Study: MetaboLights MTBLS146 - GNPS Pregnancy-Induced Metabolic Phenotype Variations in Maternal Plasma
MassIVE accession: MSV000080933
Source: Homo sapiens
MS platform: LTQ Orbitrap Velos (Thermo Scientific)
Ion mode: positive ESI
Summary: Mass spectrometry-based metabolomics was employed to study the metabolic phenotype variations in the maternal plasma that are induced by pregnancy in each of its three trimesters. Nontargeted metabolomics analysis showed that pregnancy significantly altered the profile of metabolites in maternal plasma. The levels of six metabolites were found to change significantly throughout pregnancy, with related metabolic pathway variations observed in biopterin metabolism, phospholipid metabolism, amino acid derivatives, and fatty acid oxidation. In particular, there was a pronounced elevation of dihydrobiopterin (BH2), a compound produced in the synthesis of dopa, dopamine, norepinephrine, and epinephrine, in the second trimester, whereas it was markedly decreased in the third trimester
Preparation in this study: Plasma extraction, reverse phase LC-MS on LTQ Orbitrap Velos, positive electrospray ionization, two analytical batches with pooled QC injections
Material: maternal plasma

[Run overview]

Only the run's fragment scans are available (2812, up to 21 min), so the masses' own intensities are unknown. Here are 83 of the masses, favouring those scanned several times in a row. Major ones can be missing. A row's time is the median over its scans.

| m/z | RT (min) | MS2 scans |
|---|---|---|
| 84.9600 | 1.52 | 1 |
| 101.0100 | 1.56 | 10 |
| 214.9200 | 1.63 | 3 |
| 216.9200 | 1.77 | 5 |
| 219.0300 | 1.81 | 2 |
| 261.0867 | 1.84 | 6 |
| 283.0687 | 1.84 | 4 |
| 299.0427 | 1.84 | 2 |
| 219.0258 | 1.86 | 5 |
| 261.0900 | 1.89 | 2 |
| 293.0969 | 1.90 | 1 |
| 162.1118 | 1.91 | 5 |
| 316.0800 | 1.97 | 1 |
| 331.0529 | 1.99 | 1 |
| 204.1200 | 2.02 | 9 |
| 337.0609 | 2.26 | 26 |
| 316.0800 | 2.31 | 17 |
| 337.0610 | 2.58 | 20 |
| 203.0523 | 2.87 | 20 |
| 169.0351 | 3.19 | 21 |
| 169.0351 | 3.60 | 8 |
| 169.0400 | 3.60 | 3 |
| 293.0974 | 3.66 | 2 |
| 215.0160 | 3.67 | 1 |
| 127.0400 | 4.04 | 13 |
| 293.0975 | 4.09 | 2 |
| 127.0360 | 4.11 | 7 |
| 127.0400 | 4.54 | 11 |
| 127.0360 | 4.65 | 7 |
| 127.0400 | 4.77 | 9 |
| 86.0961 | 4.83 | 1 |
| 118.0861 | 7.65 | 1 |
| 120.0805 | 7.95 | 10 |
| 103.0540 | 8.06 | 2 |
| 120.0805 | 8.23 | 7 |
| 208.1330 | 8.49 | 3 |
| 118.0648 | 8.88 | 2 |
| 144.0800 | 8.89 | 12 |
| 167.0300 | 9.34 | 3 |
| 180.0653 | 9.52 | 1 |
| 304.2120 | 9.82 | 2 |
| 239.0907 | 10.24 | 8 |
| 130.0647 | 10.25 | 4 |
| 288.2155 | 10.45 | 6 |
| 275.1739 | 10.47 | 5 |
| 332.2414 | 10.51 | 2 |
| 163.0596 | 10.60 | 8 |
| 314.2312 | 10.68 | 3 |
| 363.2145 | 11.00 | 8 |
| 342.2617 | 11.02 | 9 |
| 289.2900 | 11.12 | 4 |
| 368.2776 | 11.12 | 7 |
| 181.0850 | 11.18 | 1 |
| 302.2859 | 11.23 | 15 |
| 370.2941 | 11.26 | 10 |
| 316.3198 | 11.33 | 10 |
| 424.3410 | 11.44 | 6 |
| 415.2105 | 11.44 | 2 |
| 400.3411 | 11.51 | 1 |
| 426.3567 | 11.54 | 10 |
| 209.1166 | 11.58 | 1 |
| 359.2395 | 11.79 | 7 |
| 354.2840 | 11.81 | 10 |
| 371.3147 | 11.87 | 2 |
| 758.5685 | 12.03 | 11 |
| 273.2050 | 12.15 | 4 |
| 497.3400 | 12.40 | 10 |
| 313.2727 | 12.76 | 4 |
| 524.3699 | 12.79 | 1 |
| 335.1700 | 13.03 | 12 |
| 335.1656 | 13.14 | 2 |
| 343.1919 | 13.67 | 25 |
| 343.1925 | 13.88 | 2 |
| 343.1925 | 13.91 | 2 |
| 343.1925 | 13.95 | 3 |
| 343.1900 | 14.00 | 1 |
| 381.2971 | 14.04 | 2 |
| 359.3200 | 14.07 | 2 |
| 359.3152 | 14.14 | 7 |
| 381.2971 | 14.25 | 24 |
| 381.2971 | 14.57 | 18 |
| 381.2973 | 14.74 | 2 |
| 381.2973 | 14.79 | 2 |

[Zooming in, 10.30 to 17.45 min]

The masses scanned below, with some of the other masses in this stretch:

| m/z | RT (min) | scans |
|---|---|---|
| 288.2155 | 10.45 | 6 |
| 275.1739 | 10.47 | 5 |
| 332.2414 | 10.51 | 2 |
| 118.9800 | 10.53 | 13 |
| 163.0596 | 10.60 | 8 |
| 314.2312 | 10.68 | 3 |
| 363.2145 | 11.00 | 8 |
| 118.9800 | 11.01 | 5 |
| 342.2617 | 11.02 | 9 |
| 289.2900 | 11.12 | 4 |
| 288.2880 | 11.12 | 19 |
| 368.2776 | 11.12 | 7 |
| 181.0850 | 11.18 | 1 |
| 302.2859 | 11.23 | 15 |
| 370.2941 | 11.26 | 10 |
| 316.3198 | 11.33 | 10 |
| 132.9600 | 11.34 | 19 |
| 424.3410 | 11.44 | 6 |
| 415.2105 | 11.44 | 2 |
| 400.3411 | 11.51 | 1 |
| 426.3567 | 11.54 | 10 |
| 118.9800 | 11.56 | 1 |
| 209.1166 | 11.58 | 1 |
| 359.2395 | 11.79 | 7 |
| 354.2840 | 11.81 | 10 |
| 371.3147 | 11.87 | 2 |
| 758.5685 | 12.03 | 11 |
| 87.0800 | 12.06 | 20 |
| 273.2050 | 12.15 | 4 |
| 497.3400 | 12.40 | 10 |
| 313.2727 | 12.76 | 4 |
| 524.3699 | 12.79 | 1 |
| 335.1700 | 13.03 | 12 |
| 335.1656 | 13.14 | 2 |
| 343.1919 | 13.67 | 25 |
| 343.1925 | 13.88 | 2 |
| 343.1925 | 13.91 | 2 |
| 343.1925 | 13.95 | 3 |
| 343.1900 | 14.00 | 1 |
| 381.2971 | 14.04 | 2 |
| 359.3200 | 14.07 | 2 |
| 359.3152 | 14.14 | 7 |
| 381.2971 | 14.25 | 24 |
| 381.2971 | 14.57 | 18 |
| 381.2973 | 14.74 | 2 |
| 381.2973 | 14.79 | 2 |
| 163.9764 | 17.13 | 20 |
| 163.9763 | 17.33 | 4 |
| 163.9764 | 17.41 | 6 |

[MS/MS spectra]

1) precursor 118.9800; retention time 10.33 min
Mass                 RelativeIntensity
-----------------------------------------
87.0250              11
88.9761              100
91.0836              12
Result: Likely inorganic or metal-containing ion. A better scan would help confirm this.

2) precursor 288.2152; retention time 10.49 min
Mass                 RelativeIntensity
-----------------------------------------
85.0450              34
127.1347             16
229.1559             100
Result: Ion formula probably C15H30NO4+. A better scan would help confirm this. Some main peaks are unassigned, so the spectrum may be mixed.

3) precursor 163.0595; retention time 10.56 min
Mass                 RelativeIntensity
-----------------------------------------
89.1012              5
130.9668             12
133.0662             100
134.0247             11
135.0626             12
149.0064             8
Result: Ion formula probably C6H11O5+. A better scan would help confirm this. Some main peaks are unassigned, so the spectrum may be mixed.

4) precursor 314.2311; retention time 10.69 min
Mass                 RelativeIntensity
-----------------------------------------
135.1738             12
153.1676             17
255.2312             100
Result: Ion formula probably C17H32NO4+. A better scan would help confirm this.

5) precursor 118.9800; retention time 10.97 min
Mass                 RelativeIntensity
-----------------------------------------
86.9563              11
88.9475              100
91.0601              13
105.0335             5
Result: Likely inorganic or metal-containing ion. A better scan would help confirm this.

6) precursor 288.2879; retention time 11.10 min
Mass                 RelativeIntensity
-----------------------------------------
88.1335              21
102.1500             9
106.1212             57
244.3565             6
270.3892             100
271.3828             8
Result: Ion formula probably C17H38NO2+. A better scan would help confirm this. Some main peaks are unassigned, so the spectrum may be mixed.

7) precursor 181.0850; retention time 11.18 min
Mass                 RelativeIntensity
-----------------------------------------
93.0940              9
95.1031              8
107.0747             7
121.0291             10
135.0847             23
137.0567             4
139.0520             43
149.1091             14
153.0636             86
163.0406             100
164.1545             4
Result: Ion formula probably C10H13O3+. A better scan would help confirm this. Some main peaks are unassigned, so the spectrum may be mixed.

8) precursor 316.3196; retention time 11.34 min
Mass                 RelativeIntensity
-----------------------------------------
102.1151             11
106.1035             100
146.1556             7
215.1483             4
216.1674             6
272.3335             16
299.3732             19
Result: Ion formula probably C19H42NO2+. A better scan would help confirm this. Some main peaks are unassigned, so the spectrum may be mixed.

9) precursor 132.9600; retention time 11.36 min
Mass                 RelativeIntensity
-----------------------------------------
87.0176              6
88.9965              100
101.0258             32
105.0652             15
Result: Likely inorganic or metal-containing ion. A better scan would help confirm this.

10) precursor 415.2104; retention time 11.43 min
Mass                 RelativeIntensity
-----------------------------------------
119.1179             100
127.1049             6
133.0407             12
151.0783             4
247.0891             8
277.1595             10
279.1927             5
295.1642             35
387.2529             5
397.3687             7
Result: Ion formula probably C22H32NaO6+. A better scan would help confirm this. Some main peaks are unassigned, so the spectrum may be mixed.

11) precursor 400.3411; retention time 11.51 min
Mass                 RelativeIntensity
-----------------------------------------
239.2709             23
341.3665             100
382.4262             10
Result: Ion formula probably C23H46NO4+. A better scan would help confirm this. Some main peaks are unassigned, so the spectrum may be mixed.

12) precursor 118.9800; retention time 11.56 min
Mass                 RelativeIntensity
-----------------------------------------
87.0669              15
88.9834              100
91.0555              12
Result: Likely inorganic or metal-containing ion. A better scan would help confirm this.

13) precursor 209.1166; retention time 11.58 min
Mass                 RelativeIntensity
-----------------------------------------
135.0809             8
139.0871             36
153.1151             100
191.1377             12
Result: Ion formula probably C12H17O3+. A better scan would help confirm this. Some main peaks are unassigned, so the spectrum may be mixed.

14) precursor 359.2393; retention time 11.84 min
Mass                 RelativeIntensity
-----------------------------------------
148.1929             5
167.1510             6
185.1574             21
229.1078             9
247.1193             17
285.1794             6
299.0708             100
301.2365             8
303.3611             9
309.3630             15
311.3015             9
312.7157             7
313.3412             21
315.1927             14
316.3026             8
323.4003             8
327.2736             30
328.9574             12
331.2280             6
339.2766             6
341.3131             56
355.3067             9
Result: Likely siloxane background ion. A better scan would help confirm this.

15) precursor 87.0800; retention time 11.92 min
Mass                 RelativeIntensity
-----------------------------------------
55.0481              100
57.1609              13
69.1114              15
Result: Composition C5H11O+; not identified further. A better scan would help confirm this. Some main peaks are unassigned, so the spectrum may be mixed.

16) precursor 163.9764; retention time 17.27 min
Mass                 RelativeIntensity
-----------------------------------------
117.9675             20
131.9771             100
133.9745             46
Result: Likely inorganic or metal-containing ion.

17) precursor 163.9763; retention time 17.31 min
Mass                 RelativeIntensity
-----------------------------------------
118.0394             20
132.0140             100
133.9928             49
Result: Likely inorganic or metal-containing ion. A better scan would help confirm this.

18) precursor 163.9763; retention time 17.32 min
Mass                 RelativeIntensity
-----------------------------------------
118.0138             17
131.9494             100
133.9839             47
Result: Likely inorganic or metal-containing ion. A better scan would help confirm this.

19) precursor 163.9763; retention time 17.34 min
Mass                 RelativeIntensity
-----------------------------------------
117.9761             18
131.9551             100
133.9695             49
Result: Likely inorganic or metal-containing ion. A better scan would help confirm this.

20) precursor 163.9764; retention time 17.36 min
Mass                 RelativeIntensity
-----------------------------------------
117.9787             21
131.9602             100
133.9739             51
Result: Likely inorganic or metal-containing ion. A better scan would help confirm this.

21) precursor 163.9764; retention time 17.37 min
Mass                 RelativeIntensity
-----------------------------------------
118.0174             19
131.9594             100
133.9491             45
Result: Likely inorganic or metal-containing ion. A better scan would help confirm this.

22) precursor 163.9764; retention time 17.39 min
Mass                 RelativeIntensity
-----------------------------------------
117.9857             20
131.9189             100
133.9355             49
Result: Likely inorganic or metal-containing ion.

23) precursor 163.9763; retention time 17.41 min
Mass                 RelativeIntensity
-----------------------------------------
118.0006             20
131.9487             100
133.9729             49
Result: Likely inorganic or metal-containing ion. A better scan would help confirm this.

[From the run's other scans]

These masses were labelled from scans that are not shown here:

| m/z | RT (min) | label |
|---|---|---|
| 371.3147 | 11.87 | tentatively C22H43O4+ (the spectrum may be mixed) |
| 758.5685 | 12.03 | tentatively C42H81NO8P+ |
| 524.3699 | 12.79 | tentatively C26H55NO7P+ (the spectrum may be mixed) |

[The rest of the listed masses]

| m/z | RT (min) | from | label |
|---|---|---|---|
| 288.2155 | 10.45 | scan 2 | tentatively C15H30NO4+ (the spectrum may be mixed) |
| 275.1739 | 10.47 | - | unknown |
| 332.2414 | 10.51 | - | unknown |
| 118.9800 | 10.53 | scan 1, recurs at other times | probably an inorganic or metal-containing ion (perhaps background, or a peak's tail) |
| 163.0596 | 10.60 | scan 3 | tentatively C6H11O5+ (the spectrum may be mixed) |
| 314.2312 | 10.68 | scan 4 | tentatively C17H32NO4+ |
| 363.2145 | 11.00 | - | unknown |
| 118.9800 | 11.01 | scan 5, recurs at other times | probably an inorganic or metal-containing ion (perhaps background, or a peak's tail) |
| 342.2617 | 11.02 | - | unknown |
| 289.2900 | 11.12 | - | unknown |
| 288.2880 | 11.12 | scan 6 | tentatively C17H38NO2+ (the spectrum may be mixed) |
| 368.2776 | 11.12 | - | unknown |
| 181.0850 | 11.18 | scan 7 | tentatively C10H13O3+ (the spectrum may be mixed) |
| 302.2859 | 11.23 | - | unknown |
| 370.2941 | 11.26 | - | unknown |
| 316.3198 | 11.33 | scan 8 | tentatively C19H42NO2+ (the spectrum may be mixed) |
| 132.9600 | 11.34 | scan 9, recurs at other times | probably an inorganic or metal-containing ion (perhaps background, or a peak's tail) |
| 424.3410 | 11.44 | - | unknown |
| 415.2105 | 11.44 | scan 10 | tentatively C22H32NaO6+ (the spectrum may be mixed) |
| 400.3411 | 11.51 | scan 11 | tentatively C23H46NO4+ (the spectrum may be mixed) |
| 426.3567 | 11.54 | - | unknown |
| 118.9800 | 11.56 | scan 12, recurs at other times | probably an inorganic or metal-containing ion (perhaps background, or a peak's tail) |
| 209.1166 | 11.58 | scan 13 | tentatively C12H17O3+ (the spectrum may be mixed) |
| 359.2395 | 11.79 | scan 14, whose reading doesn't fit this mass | unknown |
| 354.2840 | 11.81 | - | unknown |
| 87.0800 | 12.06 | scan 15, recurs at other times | probably C5H11O+ (the spectrum may be mixed) (perhaps background, or a peak's tail) |
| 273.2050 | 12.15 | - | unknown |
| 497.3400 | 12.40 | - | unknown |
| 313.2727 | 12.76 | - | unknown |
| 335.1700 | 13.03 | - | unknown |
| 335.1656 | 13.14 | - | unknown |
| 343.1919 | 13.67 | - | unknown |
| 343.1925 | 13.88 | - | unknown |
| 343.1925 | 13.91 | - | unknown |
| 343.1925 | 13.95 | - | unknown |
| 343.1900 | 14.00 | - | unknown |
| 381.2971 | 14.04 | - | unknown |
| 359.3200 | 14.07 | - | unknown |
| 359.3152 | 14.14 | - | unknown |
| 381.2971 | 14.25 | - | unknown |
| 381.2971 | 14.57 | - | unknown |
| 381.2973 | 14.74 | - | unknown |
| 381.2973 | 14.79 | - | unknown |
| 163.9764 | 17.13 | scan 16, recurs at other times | probably an inorganic or metal-containing ion (perhaps background, or a peak's tail) |
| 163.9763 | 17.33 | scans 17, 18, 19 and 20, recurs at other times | probably an inorganic or metal-containing ion (perhaps background, or a peak's tail) |
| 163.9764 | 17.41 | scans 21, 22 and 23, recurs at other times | probably an inorganic or metal-containing ion (perhaps background, or a peak's tail) |